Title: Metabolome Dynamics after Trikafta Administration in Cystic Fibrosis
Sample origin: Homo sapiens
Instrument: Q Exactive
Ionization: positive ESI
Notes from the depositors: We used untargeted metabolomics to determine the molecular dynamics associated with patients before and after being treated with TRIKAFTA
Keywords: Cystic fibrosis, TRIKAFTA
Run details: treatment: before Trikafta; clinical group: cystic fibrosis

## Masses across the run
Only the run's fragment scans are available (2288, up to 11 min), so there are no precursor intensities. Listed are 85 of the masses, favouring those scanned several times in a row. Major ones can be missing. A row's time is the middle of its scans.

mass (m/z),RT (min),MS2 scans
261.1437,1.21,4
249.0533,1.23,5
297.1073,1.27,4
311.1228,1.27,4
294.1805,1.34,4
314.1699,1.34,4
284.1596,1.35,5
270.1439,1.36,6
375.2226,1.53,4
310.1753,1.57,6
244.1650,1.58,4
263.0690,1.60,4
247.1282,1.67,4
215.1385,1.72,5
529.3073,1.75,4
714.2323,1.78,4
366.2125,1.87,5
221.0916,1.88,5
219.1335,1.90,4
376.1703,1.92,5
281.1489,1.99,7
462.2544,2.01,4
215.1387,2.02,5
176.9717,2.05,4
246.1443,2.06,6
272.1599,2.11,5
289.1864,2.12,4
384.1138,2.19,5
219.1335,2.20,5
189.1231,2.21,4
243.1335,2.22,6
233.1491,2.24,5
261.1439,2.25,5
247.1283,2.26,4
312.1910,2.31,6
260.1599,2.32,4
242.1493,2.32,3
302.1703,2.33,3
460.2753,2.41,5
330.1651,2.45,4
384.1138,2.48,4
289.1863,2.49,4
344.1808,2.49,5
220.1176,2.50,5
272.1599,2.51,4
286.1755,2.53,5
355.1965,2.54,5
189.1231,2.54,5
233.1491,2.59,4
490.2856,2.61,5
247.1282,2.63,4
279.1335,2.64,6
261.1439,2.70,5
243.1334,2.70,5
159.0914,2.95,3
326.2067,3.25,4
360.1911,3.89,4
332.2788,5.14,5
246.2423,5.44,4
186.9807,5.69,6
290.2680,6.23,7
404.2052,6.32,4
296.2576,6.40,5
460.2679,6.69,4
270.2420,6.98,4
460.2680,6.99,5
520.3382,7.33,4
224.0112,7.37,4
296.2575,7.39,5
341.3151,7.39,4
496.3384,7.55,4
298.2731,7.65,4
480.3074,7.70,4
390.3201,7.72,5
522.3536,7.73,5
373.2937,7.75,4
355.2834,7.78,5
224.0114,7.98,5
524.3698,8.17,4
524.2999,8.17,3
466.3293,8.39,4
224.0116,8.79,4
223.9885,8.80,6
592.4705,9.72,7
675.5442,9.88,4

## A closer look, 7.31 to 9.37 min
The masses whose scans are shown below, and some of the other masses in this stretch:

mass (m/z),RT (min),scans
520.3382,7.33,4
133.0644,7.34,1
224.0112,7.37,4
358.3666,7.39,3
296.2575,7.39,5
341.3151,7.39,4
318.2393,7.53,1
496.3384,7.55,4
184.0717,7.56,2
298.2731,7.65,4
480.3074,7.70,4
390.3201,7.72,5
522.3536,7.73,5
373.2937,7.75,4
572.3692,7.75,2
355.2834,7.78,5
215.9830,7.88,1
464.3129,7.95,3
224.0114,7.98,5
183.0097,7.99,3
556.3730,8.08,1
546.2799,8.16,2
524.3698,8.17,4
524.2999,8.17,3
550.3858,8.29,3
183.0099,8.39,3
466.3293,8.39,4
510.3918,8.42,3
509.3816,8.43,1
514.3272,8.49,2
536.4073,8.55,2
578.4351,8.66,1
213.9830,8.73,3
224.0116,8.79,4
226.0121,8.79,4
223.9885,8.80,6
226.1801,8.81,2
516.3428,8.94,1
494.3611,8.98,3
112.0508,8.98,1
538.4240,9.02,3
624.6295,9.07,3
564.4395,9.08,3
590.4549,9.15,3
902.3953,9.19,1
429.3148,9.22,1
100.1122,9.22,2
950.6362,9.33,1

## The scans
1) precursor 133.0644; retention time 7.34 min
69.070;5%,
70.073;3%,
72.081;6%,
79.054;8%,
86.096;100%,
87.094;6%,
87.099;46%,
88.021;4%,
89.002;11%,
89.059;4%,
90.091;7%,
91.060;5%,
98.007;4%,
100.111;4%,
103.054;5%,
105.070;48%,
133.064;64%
Precursor loses CO to 105.070. By mass alone: 105.070 C8H9+, 103.054 C8H7+, 86.096 C5H12N+, 79.054 C6H7+, 72.081 C4H10N+. Commonly read as 86.096 (leucine or isoleucine immonium), though other structures fit.

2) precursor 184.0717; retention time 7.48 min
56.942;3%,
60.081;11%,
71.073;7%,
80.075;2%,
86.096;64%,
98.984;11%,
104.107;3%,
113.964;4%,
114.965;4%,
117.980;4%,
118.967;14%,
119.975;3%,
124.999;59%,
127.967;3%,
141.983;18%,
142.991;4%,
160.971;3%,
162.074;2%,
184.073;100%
By mass alone: 86.096 C5H12N+, 60.081 C3H10N+.

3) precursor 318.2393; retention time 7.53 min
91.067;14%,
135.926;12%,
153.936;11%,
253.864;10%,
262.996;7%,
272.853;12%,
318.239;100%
Ion formula C18H33NNaO2+; adduct and structure open. Another ion of the same compound would help confirm this.

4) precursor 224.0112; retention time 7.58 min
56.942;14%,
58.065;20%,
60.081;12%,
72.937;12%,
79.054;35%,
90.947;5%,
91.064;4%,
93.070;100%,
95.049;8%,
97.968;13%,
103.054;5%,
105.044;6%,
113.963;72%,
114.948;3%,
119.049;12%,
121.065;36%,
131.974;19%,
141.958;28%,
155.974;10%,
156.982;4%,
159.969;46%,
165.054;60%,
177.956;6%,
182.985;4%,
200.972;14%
Likely inorganic or metal-containing ion. This scan alone may not settle the call.

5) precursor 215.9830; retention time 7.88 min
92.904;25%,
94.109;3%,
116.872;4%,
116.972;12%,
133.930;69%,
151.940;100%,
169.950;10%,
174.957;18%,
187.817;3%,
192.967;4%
Likely inorganic or metal-containing ion.

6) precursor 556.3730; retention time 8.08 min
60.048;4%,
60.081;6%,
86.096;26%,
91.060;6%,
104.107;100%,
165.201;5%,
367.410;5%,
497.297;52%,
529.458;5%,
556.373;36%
Probably LPC O-20:2, C28H56NO6P, as [M+Na]+.
Peak assignments:
60.081 = C3H10N+
86.096 = C5H12N+
104.107 = C5H14NO+
497.297 = C25H47NaO6P+
556.373 = C28H56NNaO6P+ (precursor)

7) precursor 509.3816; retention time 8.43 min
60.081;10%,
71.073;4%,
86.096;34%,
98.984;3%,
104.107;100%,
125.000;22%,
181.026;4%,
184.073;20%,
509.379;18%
By mass alone: 104.107 C5H14NO+, 86.096 C5H12N+, 60.081 C3H10N+. Commonly read as 104.107 (choline), though other structures fit.

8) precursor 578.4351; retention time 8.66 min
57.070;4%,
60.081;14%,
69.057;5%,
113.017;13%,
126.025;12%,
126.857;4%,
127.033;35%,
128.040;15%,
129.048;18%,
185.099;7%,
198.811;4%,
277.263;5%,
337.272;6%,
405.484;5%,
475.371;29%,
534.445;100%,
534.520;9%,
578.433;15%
Precursor loses CO2 to 534.445. By mass alone: 60.081 C3H10N+.

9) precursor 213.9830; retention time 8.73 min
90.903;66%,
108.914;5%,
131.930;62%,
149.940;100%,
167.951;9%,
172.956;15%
Likely inorganic or metal-containing ion.

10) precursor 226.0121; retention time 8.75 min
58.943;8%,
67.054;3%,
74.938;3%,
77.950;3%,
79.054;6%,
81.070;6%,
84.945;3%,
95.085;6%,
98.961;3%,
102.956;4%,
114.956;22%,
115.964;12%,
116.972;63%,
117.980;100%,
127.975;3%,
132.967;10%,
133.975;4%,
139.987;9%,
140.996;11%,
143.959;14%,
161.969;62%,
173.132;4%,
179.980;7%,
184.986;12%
Likely inorganic or metal-containing ion.

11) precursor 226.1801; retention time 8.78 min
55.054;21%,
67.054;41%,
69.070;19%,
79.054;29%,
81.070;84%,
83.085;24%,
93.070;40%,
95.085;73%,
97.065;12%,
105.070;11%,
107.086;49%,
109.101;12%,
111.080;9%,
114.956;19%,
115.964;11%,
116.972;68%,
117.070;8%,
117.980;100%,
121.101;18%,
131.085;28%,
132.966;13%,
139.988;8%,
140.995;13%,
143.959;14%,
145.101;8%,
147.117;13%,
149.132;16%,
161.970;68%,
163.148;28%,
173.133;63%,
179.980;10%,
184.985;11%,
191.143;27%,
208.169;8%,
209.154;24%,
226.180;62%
Ion formula C13H24NO2+; adduct and structure open. This scan alone may not settle the call.
Peak assignments:
55.054 = C4H7+
67.054 = C5H7+
69.070 = C5H9+
79.054 = C6H7+
81.070 = C6H9+
83.085 = C6H11+
93.070 = C7H9+
95.085 = C7H11+
97.065 = C6H9O+
105.070 = C8H9+
107.086 = C8H11+
109.101 = C8H13+
111.080 = C7H11O+
117.070 = C9H9+
121.101 = C9H13+
131.085 = C10H11+
145.101 = C11H13+
147.117 = C11H15+
149.132 = C11H17+
163.148 = C12H19+
173.133 = C13H17+
191.143 = C13H19O+
208.169 = C13H22NO+
226.180 = C13H24NO2+ (precursor)

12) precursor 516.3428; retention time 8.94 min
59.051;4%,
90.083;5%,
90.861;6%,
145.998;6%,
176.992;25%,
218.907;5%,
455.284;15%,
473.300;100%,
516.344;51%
Probably LPE O-20:1, C25H52NO6P, as [M+Na]+.
Peak assignments:
145.998 = C2H6NNaO3P+
176.992 = C3H7NaO5P+
473.300 = C23H47NaO6P+
516.344 = C25H52NNaO6P+ (precursor)

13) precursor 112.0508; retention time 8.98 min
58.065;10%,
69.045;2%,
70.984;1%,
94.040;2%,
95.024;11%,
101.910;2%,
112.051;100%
Likely Cytosine, N=c1ccnc(O)[nH]1 (C4H5N3O, [M+H]+).
Peak assignments:
69.045 = C3H5N2+
94.040 = C4H4N3+
95.024 = C4H3N2O+
112.051 = C4H6N3O+ (precursor)
Ranked candidates for C4H5N3O [M+H]+:
Cytosine, N=c1ccnc(O)[nH]1, p=76%
other, p=24%

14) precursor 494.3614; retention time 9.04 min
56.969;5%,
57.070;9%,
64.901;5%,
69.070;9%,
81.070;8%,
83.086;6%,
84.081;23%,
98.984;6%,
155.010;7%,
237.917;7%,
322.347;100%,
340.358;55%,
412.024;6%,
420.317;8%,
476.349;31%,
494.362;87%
Elutes with scan 12, and the two masses fit one molecule, C25H52NO6P, as [M+Na]+ there and [M+H]+ here. Probably LPE O-20:1, C25H52NO6P, as [M+H]+.
Peak assignments:
57.070 = C4H9+
69.070 = C5H9+
81.070 = C6H9+
83.086 = C6H11+
84.081 = C5H10N+
98.984 = H4O4P+
155.010 = C3H8O5P+
322.347 = C22H44N+
476.349 = C25H51NO5P+
494.362 = C25H53NO6P+ (precursor)

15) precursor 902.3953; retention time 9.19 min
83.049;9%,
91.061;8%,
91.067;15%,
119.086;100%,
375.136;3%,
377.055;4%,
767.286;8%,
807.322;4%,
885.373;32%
By mass alone: 119.086 C9H11+, 83.049 C5H7O+.

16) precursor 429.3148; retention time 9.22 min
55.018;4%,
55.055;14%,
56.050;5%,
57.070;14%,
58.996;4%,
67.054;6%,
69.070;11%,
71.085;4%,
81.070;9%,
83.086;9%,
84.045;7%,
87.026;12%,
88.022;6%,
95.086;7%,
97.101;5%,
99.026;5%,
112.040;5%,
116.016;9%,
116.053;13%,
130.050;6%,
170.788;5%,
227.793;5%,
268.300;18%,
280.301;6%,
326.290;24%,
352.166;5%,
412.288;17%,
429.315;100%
Ion formula probably C23H45N2O3S+.
Peak assignments:
55.018 = C3H3O+
55.055 = C4H7+
56.050 = C3H6N+
57.070 = C4H9+
58.996 = C2H3S+
67.054 = C5H7+
69.070 = C5H9+
71.085 = C5H11+
81.070 = C6H9+
83.086 = C6H11+
84.045 = C4H6NO+
87.026 = C4H7S+
88.022 = C3H6NS+
95.086 = C7H11+
97.101 = C7H13+
99.026 = C5H7S+
112.040 = C5H6NO2+
116.016 = C4H6NOS+
116.053 = C5H10NS+
130.050 = C5H8NO3+
268.300 = C18H38N+
412.288 = C23H42NO3S+
429.315 = C23H45N2O3S+ (precursor)
Ranked candidates for C23H44N2O3S [M+H]+:
CCCCCCCCCCCCCCCCCC1NC(C(=O)NCC(=O)O)CS1 (in silico), p=17%
other, p=83%

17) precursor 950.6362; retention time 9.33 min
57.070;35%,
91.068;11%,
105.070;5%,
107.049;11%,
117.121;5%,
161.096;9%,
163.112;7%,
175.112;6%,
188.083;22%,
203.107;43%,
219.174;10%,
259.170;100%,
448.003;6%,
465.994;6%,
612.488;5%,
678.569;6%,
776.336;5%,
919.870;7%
By mass alone: 163.112 C11H15O+, 107.049 C7H7O+, 105.070 C8H9+, 57.070 C4H9+.

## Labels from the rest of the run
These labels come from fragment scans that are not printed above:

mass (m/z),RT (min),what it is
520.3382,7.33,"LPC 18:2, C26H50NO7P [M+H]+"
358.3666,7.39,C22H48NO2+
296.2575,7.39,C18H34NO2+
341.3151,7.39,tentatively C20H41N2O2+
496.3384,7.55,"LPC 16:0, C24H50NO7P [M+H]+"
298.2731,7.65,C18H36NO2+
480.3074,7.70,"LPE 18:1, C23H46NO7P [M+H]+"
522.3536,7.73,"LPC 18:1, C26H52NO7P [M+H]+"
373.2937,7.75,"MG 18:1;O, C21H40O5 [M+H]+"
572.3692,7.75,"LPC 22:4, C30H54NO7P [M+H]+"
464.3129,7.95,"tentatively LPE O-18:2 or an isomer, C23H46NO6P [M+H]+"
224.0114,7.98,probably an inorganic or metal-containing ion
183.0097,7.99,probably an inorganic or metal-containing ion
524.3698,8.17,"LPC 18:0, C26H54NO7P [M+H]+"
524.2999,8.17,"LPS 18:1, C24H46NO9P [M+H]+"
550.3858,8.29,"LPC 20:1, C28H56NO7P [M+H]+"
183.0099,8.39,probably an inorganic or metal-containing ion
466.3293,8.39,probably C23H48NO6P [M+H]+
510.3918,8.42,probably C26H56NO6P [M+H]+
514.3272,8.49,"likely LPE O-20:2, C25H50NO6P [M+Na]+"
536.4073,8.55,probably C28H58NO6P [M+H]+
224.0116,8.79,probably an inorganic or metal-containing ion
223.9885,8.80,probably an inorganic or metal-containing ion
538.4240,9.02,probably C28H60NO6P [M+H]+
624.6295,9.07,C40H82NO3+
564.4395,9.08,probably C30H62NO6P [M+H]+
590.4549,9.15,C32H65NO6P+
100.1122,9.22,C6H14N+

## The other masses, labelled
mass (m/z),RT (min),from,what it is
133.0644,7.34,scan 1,no label
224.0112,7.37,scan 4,probably an inorganic or metal-containing ion
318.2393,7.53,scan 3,probably C18H33NNaO2+
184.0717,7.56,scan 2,no label
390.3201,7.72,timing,probably [M+NH4]+ of the molecule that gives 373.2937 (MG 18:1;O)
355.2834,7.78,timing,probably [M+H-H2O]+ of the molecule that gives 373.2937 (MG 18:1;O)
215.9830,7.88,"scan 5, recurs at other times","probably an inorganic or metal-containing ion (perhaps background, or a peak's tail)"
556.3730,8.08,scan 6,"likely LPC O-20:2, C28H56NO6P [M+Na]+"
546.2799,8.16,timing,probably [M+Na]+ of the molecule that gives 524.2999 (LPS 18:1)
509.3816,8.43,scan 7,no label
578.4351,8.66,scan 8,no label
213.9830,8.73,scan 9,probably an inorganic or metal-containing ion
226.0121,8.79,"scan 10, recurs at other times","probably an inorganic or metal-containing ion (perhaps background, or a peak's tail)"
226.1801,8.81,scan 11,probably C13H24NO2+
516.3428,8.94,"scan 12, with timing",probably [M+Na]+ of the molecule that gives 494.3611 (likely LPE O-20:1)
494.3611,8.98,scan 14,"likely LPE O-20:1, C25H52NO6P [M+H]+"
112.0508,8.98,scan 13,"likely Cytosine, C4H5N3O [M+H]+"
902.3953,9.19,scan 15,no label
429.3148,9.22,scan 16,tentatively C23H45N2O3S+
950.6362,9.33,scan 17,no label

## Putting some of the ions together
- At 7.75 min, 3 masses probably come from one molecule, MG 18:1;O (C21H40O5): 373.2937 [M+H]+, 390.3201 [M+NH4]+ and 355.2834 [M+H-H2O]+.
- At 8.17 min, 2 masses probably come from one molecule, LPS 18:1 (C24H46NO9P): 524.2999 [M+H]+ and 546.2799 [M+Na]+.
- At 8.98 min, 2 masses probably come from one molecule, likely LPE O-20:1 (C25H52NO6P): 494.3611 [M+H]+ and 516.3428 [M+Na]+.